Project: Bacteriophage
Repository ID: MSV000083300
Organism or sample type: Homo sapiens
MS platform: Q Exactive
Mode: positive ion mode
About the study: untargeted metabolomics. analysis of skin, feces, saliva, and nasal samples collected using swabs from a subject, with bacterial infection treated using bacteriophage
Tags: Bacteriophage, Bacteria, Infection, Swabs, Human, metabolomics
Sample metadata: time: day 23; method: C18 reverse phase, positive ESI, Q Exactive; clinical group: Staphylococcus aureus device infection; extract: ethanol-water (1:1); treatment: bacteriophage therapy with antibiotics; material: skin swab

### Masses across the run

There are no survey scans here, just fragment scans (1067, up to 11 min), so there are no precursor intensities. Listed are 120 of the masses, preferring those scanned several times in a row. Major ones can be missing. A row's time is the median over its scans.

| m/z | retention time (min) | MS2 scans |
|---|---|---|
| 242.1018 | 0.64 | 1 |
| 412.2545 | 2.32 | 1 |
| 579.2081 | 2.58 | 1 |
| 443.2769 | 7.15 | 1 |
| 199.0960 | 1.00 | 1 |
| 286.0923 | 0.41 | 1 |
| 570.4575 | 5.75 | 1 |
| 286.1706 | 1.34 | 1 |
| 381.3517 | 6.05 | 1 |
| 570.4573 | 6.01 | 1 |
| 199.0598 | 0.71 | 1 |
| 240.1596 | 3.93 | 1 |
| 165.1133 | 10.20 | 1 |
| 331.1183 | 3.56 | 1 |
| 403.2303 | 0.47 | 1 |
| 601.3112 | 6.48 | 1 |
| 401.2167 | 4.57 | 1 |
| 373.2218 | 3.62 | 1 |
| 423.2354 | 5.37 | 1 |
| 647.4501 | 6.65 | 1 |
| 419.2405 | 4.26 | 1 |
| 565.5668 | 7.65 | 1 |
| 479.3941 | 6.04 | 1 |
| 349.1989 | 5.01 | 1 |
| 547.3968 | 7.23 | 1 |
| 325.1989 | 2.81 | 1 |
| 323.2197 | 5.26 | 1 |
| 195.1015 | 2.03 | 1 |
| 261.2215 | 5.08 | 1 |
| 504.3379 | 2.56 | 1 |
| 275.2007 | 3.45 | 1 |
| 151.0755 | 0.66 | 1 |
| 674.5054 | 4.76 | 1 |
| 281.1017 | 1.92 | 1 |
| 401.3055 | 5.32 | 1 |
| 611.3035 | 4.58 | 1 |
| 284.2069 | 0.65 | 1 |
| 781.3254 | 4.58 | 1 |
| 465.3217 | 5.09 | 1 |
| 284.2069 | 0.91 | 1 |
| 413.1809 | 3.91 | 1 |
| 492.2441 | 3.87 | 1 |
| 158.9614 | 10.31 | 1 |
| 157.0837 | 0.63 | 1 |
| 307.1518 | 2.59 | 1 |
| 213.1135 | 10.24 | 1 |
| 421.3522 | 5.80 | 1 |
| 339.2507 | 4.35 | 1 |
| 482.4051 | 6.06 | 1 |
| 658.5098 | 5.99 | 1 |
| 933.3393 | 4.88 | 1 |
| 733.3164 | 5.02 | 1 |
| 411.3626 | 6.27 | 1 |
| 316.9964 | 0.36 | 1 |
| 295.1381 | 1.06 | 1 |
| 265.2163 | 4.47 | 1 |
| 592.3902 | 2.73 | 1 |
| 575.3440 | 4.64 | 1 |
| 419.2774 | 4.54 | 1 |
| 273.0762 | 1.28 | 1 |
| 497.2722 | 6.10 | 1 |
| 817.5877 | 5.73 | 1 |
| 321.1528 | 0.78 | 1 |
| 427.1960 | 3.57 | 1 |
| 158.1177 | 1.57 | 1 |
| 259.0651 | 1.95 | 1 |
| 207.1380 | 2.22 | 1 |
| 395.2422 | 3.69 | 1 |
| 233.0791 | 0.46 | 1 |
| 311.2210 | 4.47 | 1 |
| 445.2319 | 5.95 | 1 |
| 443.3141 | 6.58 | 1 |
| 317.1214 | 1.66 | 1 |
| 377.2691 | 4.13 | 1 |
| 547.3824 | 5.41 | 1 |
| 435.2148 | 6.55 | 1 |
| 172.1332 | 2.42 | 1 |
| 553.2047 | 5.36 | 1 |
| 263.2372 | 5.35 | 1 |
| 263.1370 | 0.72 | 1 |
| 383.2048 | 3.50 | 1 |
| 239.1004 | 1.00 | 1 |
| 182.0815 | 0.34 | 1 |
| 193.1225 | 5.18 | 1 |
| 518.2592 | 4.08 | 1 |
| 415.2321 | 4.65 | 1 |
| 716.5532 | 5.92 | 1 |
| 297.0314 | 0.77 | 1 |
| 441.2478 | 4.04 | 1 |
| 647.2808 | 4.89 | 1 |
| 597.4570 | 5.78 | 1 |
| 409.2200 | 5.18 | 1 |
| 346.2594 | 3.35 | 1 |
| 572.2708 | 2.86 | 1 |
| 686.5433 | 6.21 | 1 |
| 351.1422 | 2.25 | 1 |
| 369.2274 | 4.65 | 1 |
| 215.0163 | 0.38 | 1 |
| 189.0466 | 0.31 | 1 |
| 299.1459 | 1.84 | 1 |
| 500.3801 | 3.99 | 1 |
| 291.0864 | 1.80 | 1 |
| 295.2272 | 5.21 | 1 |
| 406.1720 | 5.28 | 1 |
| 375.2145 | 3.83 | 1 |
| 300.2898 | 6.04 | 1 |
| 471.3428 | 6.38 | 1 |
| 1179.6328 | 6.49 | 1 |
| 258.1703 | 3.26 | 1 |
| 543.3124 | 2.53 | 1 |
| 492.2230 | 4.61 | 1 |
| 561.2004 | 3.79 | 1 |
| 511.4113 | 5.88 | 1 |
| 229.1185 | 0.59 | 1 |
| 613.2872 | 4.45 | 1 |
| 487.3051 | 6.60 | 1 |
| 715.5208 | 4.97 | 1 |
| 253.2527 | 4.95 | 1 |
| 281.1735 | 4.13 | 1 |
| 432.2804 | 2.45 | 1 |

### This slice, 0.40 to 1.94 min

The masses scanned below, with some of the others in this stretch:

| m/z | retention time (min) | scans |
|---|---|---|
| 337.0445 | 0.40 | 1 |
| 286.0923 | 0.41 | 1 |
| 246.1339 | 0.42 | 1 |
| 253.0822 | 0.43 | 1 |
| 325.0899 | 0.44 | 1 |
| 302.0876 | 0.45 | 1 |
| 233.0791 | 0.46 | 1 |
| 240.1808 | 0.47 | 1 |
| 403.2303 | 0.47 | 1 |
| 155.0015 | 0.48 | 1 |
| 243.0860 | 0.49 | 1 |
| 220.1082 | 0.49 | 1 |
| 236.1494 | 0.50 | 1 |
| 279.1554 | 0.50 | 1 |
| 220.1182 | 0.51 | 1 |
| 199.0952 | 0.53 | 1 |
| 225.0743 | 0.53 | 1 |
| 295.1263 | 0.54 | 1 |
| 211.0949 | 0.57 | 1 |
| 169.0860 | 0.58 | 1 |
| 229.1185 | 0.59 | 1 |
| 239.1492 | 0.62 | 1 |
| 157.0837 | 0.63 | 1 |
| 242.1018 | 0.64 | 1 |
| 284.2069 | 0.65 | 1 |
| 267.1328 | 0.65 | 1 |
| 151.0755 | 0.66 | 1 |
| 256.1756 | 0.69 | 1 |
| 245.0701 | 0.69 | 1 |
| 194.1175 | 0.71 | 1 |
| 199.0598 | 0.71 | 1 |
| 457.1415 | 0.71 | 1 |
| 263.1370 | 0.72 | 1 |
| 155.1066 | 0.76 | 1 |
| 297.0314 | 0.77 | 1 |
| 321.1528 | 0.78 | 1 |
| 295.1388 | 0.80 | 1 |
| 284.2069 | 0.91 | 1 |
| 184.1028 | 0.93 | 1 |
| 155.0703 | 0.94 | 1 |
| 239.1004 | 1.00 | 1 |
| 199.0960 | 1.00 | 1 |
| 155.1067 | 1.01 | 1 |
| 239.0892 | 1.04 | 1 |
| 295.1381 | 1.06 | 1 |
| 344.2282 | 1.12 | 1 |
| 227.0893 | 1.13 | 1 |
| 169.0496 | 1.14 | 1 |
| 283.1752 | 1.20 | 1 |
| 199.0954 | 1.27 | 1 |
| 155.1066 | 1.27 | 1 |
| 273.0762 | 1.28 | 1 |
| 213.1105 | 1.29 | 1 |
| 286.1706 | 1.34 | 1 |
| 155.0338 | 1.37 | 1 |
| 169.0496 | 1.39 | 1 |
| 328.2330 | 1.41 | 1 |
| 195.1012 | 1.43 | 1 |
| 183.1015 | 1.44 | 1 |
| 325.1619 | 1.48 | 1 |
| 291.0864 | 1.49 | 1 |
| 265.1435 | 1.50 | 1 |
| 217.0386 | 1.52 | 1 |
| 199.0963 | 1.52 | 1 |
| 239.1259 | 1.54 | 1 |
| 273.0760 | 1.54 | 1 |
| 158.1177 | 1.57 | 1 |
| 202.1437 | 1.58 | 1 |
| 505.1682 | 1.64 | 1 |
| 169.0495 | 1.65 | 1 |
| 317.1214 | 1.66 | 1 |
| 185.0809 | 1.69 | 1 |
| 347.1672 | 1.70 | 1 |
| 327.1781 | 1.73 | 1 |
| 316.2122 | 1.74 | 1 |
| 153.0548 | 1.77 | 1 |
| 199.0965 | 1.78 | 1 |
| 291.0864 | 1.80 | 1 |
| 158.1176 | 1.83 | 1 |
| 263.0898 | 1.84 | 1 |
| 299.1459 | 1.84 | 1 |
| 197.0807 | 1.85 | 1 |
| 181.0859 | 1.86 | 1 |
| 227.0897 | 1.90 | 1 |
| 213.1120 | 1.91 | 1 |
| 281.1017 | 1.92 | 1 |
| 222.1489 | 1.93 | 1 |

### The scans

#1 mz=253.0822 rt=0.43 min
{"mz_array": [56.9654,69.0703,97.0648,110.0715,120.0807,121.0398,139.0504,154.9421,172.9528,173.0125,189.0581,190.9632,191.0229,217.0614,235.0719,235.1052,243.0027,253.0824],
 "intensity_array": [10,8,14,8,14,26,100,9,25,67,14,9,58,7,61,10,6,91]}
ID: Likely formula C11H12N2O5 ([M+H]+, ion C11H13N2O5+). A better scan would help confirm this.
Structure candidates for C11H12N2O5 [M+H]+, most likely first: O=C(O)CCCC(=O)Nc1ncccc1C(=O)O (in silico): 0.13 | not listed: 0.87
Peaks: 69.0703 = C5H9+ | 97.0648 = C6H9O+ | 120.0807 = C8H10N+ | 121.0398 = C6H5N2O+ | 139.0504 = C6H7N2O2+ | 217.0614 = C11H9N2O3+ (2 H2O lost) | 235.0719 = C11H11N2O4+ (H2O lost) | 253.0824 = C11H13N2O5+ precursor

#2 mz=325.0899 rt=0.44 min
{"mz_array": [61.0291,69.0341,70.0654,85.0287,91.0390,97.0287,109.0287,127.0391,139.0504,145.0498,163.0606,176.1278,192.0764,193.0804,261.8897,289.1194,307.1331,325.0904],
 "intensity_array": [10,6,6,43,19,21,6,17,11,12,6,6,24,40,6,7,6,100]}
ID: Low-mass fragments fit 163.0606 C6H11O5+, 145.0498 C6H9O4+, 139.0504 C6H7N2O2+, 127.0391 C6H7O3+, 109.0287 C6H5O2+, 97.0287 C5H5O2+, 91.0390 C3H7O3+, 85.0287 C4H5O2+, 70.0654 C4H8N+.

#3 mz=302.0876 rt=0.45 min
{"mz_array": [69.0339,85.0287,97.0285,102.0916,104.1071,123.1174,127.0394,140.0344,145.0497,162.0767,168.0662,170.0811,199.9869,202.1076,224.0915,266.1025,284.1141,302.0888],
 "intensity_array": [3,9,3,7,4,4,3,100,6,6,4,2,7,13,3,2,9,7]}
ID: Likely formula C12H15NO8 ([M+H]+, ion C12H16NO8+).
Structure candidates for C12H15NO8 [M+H]+, most likely first: p-Nitrophenyl-alpha-galactopyranoside, O=[N+]([O-])c1ccc(OC2OC(CO)C(O)C(O)C2O)cc1: 0.10 | O=C(O)c1cccnc1OC1OC(CO)C(O)C(O)C1O (in silico): 0.04 | not listed: 0.86
Peaks: 85.0287 = C4H5O2+ | 102.0916 = C5H12NO+ | 140.0344 = C6H6NO3+ | 145.0497 = C6H9O4+ | 162.0767 = C6H12NO4+ | 168.0662 = C8H10NO3+ | 202.1076 = C9H16NO4+ (C3O4 lost) | 302.0888 = C12H16NO8+ precursor

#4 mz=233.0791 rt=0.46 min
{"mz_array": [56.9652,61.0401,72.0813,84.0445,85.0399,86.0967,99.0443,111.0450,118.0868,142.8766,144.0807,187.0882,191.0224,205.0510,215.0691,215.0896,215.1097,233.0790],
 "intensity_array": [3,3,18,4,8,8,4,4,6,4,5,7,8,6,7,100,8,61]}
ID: Low-mass fragments fit 118.0868 C5H12NO2+, 86.0967 C5H12N+, 85.0399 C3H5N2O+, 72.0813 C4H10N+.

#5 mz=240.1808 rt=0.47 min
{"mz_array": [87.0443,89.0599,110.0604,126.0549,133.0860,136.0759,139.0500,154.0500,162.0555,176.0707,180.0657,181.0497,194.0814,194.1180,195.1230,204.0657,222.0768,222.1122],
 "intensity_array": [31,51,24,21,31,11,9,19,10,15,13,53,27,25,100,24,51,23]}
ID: The ion is C10H26NO5+. A better scan would help confirm this.

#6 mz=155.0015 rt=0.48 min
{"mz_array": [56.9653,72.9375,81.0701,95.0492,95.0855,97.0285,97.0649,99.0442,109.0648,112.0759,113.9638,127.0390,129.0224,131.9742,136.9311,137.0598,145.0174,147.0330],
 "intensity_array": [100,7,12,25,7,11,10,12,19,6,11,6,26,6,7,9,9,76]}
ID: Reads as calcium adduct ion (CaC5H7O3+).

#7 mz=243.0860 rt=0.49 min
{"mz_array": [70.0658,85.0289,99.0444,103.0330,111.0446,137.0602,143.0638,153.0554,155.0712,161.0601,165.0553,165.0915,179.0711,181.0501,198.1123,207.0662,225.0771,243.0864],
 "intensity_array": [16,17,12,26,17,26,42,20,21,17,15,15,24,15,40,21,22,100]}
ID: Losses from the precursor: CH2O2 + H2O to 179.0711, C5H8O4 to 111.0446. Low-mass fragments fit 165.0915 C10H13O2+, 137.0602 C8H9O2+, 111.0446 C6H7O2+, 99.0444 C5H7O2+, 85.0289 C4H5O2+.

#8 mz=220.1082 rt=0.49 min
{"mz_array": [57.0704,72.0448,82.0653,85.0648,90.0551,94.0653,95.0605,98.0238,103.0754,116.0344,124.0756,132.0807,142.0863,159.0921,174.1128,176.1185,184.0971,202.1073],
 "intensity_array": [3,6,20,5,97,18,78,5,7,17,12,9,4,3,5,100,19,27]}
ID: Likely formula C11H13N3O2 ([M+H]+, ion C11H14N3O2+).
Peaks: 72.0448 = C3H6NO+ | 82.0653 = C5H8N+ | 85.0648 = C5H9O+ | 90.0551 = C3H8NO2+ | 94.0653 = C6H8N+ | 95.0605 = C5H7N2+ | 98.0238 = C4H4NO2+ | 103.0754 = C5H11O2+ | 124.0756 = C7H10NO+ (C4H4N2O lost) | 132.0807 = C9H10N+ (C2H4N2O2 lost) | 142.0863 = C7H12NO2+ (C4H2N2 lost) | 176.1185 = C10H14N3+ (CO2 lost)

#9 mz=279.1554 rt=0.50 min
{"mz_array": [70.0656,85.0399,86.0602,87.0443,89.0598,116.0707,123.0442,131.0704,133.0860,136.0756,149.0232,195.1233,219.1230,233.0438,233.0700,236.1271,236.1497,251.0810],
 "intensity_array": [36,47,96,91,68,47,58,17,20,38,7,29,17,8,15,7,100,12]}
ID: Best ion formula, uncertain: C11H23N2O6+. Likely class: Carboxylic acids and derivatives.
Peaks: 70.0656 = C4H8N+ | 85.0399 = C3H5N2O+ | 86.0602 = C4H8NO+ | 87.0443 = C4H7O2+ | 89.0598 = C4H9O2+ | 116.0707 = C5H10NO2+ | 123.0442 = C7H7O2+ | 131.0704 = C6H11O3+ | 133.0860 = C6H13O3+ | 136.0756 = C8H10NO+ | 149.0232 = C8H5O3+ | 195.1233 = C8H19O5+ (C3H4N2O lost) | 219.1230 = C10H19O5+ (CH4N2O lost) | 236.1497 = C10H22NO5+ (HNCO lost)

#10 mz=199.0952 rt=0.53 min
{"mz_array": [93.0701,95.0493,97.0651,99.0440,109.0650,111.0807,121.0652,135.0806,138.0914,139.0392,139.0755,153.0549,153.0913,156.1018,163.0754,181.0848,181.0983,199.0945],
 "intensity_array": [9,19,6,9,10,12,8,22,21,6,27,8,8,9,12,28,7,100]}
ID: Losses from the precursor: H2O to 181.0848. Low-mass fragments fit 153.0913 C9H13O2+, 153.0549 C8H9O3+, 139.0755 C8H11O2+, 139.0392 C7H7O3+, 138.0914 C8H12NO+, 135.0806 C9H11O+, 121.0652 C8H9O+, 111.0807 C7H11O+, 109.0650 C7H9O+, 99.0440 C5H7O2+, 97.0651 C6H9O+, 95.0493 C6H7O+, 93.0701 C7H9+.

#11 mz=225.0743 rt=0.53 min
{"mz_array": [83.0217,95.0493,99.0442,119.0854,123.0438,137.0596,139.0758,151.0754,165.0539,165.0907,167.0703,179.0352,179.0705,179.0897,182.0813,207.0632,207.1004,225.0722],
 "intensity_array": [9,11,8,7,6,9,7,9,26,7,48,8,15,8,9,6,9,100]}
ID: Best ion formula, uncertain: C9H14NaO5+. This ion alone may not settle the call.
Peaks: 95.0493 = C6H7O+ | 99.0442 = C5H7O2+ | 123.0438 = C7H7O2+ | 137.0596 = C8H9O2+ | 139.0758 = C8H11O2+ (CH3NaO3 lost) | 151.0754 = C9H11O2+ | 165.0539 = C9H9O3+ | 167.0703 = C9H11O3+ | 207.0632 = C9H12NaO4+ (H2O lost) | 225.0722 = C9H14NaO5+ precursor

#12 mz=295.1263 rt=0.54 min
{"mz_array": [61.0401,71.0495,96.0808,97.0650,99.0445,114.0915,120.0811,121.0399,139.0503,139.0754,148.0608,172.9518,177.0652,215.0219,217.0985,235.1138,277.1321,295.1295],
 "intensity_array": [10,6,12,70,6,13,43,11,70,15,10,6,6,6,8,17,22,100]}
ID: Low-mass fragments fit 148.0608 C5H10NO4+, 139.0503 C6H7N2O2+, 120.0811 C8H10N+, 114.0915 C6H12NO+, 99.0445 C5H7O2+, 97.0650 C6H9O+, 96.0808 C6H10N+, 71.0495 C4H7O+.

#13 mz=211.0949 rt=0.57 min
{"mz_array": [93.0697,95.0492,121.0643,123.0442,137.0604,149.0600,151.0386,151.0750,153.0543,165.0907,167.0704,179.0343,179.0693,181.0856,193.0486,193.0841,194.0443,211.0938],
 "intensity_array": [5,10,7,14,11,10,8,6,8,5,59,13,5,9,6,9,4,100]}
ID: Best ion formula, uncertain: C9H16NaO4+. A better scan would help confirm this.

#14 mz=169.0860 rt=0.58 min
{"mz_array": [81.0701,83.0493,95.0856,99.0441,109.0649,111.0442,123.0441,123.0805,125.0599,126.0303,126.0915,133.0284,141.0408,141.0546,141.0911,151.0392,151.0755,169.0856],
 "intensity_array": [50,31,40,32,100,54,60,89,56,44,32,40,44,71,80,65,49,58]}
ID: Losses from the precursor: CO to 141.0911, C2H4 to 141.0546, CH2O2 to 123.0805, C2H4O2 to 109.0649. Low-mass fragments fit 151.0755 C9H11O2+, 141.0911 C8H13O2+, 141.0546 C7H9O3+, 125.0599 C7H9O2+, 123.0805 C8H11O+, 123.0441 C7H7O2+, 111.0442 C6H7O2+, 109.0649 C7H9O+, 99.0441 C5H7O2+, 95.0856 C7H11+, 83.0493 C5H7O+, 81.0701 C6H9+.

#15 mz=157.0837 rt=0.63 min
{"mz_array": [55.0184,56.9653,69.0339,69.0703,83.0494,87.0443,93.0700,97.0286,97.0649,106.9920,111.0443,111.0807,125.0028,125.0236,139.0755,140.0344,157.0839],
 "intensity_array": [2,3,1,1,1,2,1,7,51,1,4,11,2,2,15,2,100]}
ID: Best ion formula, uncertain: C6H14NaO3+. The call may need more than this one scan.
Peaks: 55.0184 = C3H3O+ | 87.0443 = C4H7O2+ | 97.0649 = C6H9O+ | 157.0839 = C6H14NaO3+ precursor

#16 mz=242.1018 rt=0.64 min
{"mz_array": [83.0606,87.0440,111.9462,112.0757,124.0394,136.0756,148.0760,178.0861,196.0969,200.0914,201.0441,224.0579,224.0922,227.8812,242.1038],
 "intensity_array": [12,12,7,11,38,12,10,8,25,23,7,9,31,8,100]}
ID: The ion is C11H16NO5+.
Peaks: 87.0440 = C4H7O2+ | 112.0757 = C6H10NO+ | 124.0394 = C6H6NO2+ | 136.0756 = C8H10NO+ | 148.0760 = C9H10NO+ (C2H6O4 lost) | 178.0861 = C10H12NO2+ (CH2O2 + H2O lost) | 196.0969 = C10H14NO3+ (CH2O2 lost) | 200.0914 = C9H14NO4+ (C2H2O lost) | 224.0922 = C11H14NO4+ (H2O lost) | 242.1038 = C11H16NO5+ precursor

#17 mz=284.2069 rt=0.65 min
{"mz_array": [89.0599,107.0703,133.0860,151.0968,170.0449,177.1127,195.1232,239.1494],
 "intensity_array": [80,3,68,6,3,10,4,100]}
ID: Tentatively 3,6,9,12,15-Pentaoxaheptadecan-1-ol, CCOCCOCCOCCOCCOCCO (C12H26O6, [M+NH4]+). Likely class: Organooxygen compounds.
Structure candidates for C12H26O6 [M+NH4]+, most likely first: 3,6,9,12,15-Pentaoxaheptadecan-1-ol, CCOCCOCCOCCOCCOCCO: 0.55 | not listed: 0.45
Peaks: 89.0599 = C4H9O2+ | 133.0860 = C6H13O3+ | 151.0968 = C6H15O4+ | 195.1232 = C8H19O5+ (C4H11NO lost) | 239.1494 = C10H23O6+ (C2H7N lost)

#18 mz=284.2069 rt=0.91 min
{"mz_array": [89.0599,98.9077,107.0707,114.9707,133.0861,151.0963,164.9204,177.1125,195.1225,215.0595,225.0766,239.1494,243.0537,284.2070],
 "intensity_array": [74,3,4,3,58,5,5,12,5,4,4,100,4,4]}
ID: Tentatively 3,6,9,12,15-Pentaoxaheptadecan-1-ol, CCOCCOCCOCCOCCOCCO (C12H26O6, [M+NH4]+). Likely class: Organooxygen compounds.
Structure candidates for C12H26O6 [M+NH4]+, most likely first: 3,6,9,12,15-Pentaoxaheptadecan-1-ol, CCOCCOCCOCCOCCOCCO: 0.54 | not listed: 0.46
Peaks: 89.0599 = C4H9O2+ | 107.0707 = C4H11O3+ | 133.0861 = C6H13O3+ | 151.0963 = C6H15O4+ | 195.1225 = C8H19O5+ (C4H11NO lost) | 239.1494 = C10H23O6+ (C2H7N lost) | 284.2070 = C12H30NO6+ precursor

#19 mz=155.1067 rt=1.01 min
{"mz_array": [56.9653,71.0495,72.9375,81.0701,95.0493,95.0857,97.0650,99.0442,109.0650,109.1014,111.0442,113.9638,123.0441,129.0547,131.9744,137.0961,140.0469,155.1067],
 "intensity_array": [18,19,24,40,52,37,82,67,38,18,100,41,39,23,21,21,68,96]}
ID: Likely formula C9H14O2 ([M+H]+, ion C9H15O2+).
Peaks: 71.0495 = C4H7O+ (C5H8O lost) | 81.0701 = C6H9+ (C3H6O2 lost) | 95.0493 = C6H7O+ (C3H8O lost) | 95.0857 = C7H11+ (C2H4O2 lost) | 97.0650 = C6H9O+ (C3H6O lost) | 99.0442 = C5H7O2+ (C4H8 lost) | 109.0650 = C7H9O+ (C2H6O lost) | 109.1014 = C8H13+ (CH2O2 lost) | 111.0442 = C6H7O2+ (C3H8 lost) | 137.0961 = C9H13O+ (H2O lost) | 155.1067 = C9H15O2+ precursor

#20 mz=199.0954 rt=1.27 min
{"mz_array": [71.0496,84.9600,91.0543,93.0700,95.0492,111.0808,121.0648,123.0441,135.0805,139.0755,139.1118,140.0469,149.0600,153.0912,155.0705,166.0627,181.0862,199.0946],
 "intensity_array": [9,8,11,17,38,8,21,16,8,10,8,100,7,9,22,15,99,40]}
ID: Low-mass fragments fit 155.0705 C8H11O3+, 153.0912 C9H13O2+, 139.1118 C9H15O+, 139.0755 C8H11O2+, 135.0805 C9H11O+, 123.0441 C7H7O2+, 121.0648 C8H9O+, 111.0808 C7H11O+, 95.0492 C6H7O+, 93.0700 C7H9+, 91.0543 C7H7+, 71.0496 C4H7O+.

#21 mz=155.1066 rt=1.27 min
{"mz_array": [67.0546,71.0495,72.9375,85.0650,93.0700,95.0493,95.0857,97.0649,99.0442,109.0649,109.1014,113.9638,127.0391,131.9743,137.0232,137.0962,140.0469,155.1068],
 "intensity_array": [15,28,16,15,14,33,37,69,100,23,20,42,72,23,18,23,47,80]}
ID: Likely formula C9H14O2 ([M+H]+, ion C9H15O2+).
Peaks: 67.0546 = C5H7+ (C4H8O2 lost) | 71.0495 = C4H7O+ (C5H8O lost) | 85.0650 = C5H9O+ (C4H6O lost) | 93.0700 = C7H9+ (C2H6O2 lost) | 95.0493 = C6H7O+ (C3H8O lost) | 95.0857 = C7H11+ (C2H4O2 lost) | 97.0649 = C6H9O+ (C3H6O lost) | 99.0442 = C5H7O2+ (C4H8 lost) | 109.0649 = C7H9O+ (C2H6O lost) | 109.1014 = C8H13+ (CH2O2 lost) | 137.0962 = C9H13O+ (H2O lost) | 155.1068 = C9H15O2+ precursor

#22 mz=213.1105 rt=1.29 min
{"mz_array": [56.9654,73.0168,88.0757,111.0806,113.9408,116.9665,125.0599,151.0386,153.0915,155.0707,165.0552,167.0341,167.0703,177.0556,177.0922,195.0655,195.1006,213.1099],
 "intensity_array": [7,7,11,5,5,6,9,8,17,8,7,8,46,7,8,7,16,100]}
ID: Losses from the precursor: H2O to 195.1006. Low-mass fragments fit 155.0707 C8H11O3+, 125.0599 C7H9O2+, 111.0806 C7H11O+, 88.0757 C4H10NO+.

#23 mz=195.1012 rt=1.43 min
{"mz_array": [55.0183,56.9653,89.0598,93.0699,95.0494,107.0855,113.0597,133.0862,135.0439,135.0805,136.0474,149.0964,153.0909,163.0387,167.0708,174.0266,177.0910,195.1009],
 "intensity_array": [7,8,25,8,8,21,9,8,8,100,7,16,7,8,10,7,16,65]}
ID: Best ion formula, uncertain: C11H15O3+. A better scan would help confirm this.
Peaks: 55.0183 = C3H3O+ | 93.0699 = C7H9+ | 95.0494 = C6H7O+ | 107.0855 = C8H11+ (C3H4O3 lost) | 113.0597 = C6H9O2+ (C5H6O lost) | 135.0439 = C8H7O2+ (C3H8O lost) | 135.0805 = C9H11O+ (C2H4O2 lost) | 149.0964 = C10H13O+ (CH2O2 lost) | 153.0909 = C9H13O2+ (C2H2O lost) | 167.0708 = C9H11O3+ (C2H4 lost) | 177.0910 = C11H13O2+ (H2O lost) | 195.1009 = C11H15O3+ precursor

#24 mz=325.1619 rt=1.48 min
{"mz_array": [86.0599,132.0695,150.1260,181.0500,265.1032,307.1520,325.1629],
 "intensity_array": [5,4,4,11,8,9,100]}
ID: Best ion formula, uncertain: C15H26NaO6+. A better scan would help confirm this.

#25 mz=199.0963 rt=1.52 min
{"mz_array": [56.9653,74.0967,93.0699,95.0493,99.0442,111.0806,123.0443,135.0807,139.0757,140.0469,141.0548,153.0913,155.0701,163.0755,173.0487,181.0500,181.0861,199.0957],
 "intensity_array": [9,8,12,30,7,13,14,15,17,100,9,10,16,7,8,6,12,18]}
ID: Likely formula C10H14O4 ([M+H]+, ion C10H15O4+). A better scan would help confirm this.
Peaks: 93.0699 = C7H9+ | 95.0493 = C6H7O+ | 99.0442 = C5H7O2+ | 111.0806 = C7H11O+ (C3H4O3 lost) | 123.0443 = C7H7O2+ (C3H8O2 lost) | 135.0807 = C9H11O+ (CH2O2 + H2O lost) | 139.0757 = C8H11O2+ (C2H4O2 lost) | 140.0469 = C7H8O3+• | 141.0548 = C7H9O3+ (C3H6O lost) | 153.0913 = C9H13O2+ (CH2O2 lost) | 155.0701 = C8H11O3+ (C2H4O lost) | 163.0755 = C10H11O2+ (2 H2O lost) | 181.0861 = C10H13O3+ (H2O lost) | 199.0957 = C10H15O4+ precursor

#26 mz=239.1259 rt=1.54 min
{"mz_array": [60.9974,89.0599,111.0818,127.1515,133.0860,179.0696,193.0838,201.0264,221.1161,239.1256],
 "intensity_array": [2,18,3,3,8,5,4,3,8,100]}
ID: Best ion formula, uncertain: C11H20NaO4+.
Peaks: 89.0599 = C4H9O2+ | 133.0860 = C6H13O3+ | 193.0838 = C9H14NaO3+ (C2H6O lost) | 239.1256 = C11H20NaO4+ precursor

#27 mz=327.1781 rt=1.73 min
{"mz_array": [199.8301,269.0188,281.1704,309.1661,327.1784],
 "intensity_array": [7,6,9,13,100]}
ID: Best ion formula, uncertain: C15H28NaO6+. A better scan would help confirm this.

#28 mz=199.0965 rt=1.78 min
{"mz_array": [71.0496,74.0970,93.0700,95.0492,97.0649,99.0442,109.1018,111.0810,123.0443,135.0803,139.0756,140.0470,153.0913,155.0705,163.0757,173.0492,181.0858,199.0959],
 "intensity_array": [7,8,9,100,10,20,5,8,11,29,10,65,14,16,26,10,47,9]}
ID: Likely formula C10H14O4 ([M+H]+, ion C10H15O4+). A better scan would help confirm this.
Peaks: 71.0496 = C4H7O+ | 93.0700 = C7H9+ | 95.0492 = C6H7O+ | 97.0649 = C6H9O+ | 99.0442 = C5H7O2+ | 109.1018 = C8H13+ (C2H2O4 lost) | 111.0810 = C7H11O+ (C3H4O3 lost) | 123.0443 = C7H7O2+ (C3H8O2 lost) | 135.0803 = C9H11O+ (CH2O2 + H2O lost) | 139.0756 = C8H11O2+ (C2H4O2 lost) | 140.0470 = C7H8O3+• | 153.0913 = C9H13O2+ (CH2O2 lost) | 155.0705 = C8H11O3+ (C2H4O lost) | 163.0757 = C10H11O2+ (2 H2O lost) | 181.0858 = C10H13O3+ (H2O lost) | 199.0959 = C10H15O4+ precursor

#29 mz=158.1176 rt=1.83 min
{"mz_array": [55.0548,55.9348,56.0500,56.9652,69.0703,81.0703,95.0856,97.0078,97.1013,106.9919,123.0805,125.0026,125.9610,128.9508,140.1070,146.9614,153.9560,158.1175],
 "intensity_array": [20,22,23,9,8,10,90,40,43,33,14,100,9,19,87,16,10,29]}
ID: The ion is C8H16NO2+.
Peaks: 55.0548 = C4H7+ | 56.0500 = C3H6N+ | 69.0703 = C5H9+ (C3H7NO2 lost) | 81.0703 = C6H9+ (C2H7NO2 lost) | 95.0856 = C7H11+ (CH5NO2 lost) | 97.1013 = C7H13+ (CH3NO2 lost) | 123.0805 = C8H11O+ (H2O + NH3 lost) | 140.1070 = C8H14NO+ (H2O lost) | 158.1175 = C8H16NO2+ precursor

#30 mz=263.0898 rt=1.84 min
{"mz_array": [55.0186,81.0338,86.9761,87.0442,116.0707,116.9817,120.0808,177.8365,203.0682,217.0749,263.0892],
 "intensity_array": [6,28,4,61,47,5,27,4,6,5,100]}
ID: Low-mass fragments fit 120.0808 C8H10N+, 116.0707 C5H10NO2+, 87.0442 C4H7O2+, 81.0338 C5H5O+.

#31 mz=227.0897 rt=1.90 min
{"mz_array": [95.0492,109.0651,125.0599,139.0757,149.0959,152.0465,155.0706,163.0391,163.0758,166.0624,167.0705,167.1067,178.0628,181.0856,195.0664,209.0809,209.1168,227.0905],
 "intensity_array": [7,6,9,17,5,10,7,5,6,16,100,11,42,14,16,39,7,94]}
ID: Low-mass fragments fit 167.0705 C9H11O3+, 155.0706 C8H11O3+, 149.0959 C10H13O+, 125.0599 C7H9O2+, 95.0492 C6H7O+.

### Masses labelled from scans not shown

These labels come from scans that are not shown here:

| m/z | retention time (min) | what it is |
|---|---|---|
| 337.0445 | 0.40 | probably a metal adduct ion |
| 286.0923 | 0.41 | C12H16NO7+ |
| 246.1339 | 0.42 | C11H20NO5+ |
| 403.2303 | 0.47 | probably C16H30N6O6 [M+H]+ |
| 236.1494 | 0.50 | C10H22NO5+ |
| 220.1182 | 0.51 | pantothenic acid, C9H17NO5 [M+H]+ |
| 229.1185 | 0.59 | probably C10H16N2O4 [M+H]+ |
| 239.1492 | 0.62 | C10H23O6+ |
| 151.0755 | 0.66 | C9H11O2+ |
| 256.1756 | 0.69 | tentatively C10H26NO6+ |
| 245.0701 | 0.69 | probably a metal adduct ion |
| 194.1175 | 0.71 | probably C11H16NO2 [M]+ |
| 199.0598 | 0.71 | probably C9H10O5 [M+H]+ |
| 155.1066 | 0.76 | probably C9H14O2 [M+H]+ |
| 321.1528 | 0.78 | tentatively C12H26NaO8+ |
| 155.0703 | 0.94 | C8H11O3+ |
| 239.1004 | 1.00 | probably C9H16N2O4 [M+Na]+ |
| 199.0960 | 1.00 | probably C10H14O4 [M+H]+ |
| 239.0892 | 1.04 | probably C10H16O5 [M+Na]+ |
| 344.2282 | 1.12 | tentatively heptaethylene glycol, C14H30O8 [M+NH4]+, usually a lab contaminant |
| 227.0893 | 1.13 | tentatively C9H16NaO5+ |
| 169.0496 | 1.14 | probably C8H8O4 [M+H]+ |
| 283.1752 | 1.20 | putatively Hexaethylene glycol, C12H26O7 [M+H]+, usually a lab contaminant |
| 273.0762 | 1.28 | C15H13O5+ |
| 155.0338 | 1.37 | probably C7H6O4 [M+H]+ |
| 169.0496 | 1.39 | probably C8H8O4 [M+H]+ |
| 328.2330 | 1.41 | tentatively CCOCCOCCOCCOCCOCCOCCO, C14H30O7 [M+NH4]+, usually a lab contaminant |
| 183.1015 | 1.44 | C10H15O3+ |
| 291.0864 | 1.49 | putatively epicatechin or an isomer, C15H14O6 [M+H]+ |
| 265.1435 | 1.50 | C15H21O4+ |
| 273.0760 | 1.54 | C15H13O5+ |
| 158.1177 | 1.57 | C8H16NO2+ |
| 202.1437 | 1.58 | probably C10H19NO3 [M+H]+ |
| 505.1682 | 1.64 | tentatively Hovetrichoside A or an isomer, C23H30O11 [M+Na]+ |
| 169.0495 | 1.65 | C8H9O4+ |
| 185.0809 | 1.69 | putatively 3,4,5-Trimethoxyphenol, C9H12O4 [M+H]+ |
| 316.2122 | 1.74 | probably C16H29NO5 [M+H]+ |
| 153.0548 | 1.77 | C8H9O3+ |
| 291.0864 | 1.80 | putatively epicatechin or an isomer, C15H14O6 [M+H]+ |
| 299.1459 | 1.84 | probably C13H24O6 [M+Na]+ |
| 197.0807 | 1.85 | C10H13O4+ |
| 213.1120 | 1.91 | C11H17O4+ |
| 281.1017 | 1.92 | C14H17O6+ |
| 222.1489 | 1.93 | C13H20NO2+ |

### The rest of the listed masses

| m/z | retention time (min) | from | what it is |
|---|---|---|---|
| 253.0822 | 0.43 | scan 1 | probably C11H12N2O5 [M+H]+ |
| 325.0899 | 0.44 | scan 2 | unknown |
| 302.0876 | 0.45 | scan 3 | probably C12H15NO8 [M+H]+ |
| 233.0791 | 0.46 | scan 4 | unknown |
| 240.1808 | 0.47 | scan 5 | probably C10H26NO5+ |
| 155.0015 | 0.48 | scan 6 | probably a calcium adduct ion |
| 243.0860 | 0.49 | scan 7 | unknown |
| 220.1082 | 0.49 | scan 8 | probably C11H13N3O2 [M+H]+ |
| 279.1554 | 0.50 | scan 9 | tentatively C11H23N2O6+ |
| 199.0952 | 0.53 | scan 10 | unknown |
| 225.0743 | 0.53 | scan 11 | tentatively C9H14NaO5+ |
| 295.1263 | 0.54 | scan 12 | unknown |
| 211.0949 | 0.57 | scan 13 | tentatively C9H16NaO4+ |
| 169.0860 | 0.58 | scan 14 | unknown |
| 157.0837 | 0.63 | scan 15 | tentatively C6H14NaO3+ |
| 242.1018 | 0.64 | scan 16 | C11H16NO5+ |
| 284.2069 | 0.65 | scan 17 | tentatively 3,6,9,12,15-Pentaoxaheptadecan-1-ol, C12H26O6 [M+NH4]+, usually a lab contaminant |
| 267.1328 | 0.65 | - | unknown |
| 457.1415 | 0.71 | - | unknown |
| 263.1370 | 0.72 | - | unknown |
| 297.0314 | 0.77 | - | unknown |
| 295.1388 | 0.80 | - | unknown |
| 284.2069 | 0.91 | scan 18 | tentatively 3,6,9,12,15-Pentaoxaheptadecan-1-ol, C12H26O6 [M+NH4]+, usually a lab contaminant |
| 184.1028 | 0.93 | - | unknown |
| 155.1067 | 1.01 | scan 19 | probably C9H14O2 [M+H]+ |
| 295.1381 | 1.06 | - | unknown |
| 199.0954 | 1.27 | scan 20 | unknown |
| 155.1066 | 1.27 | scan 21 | probably C9H14O2 [M+H]+ |
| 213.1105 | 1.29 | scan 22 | unknown |
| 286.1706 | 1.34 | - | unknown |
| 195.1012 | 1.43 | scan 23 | tentatively C11H15O3+ |
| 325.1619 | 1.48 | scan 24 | tentatively C15H26NaO6+ |
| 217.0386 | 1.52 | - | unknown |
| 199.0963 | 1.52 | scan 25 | probably C10H14O4 [M+H]+ |
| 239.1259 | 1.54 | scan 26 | tentatively C11H20NaO4+ |
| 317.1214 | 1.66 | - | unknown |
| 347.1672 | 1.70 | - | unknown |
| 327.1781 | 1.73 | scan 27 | tentatively C15H28NaO6+ |
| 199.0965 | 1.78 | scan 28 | probably C10H14O4 [M+H]+ |
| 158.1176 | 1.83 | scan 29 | C8H16NO2+ |
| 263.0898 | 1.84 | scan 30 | unknown |
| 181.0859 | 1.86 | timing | probably [M+H-H2O]+ of the molecule that gives 199.0965 (C10H14O4) |
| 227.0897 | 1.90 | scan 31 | unknown |

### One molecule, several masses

- At 1.78 min, 2 masses probably come from one molecule, C10H14O4: 199.0965 [M+H]+ and 181.0859 [M+H-H2O]+.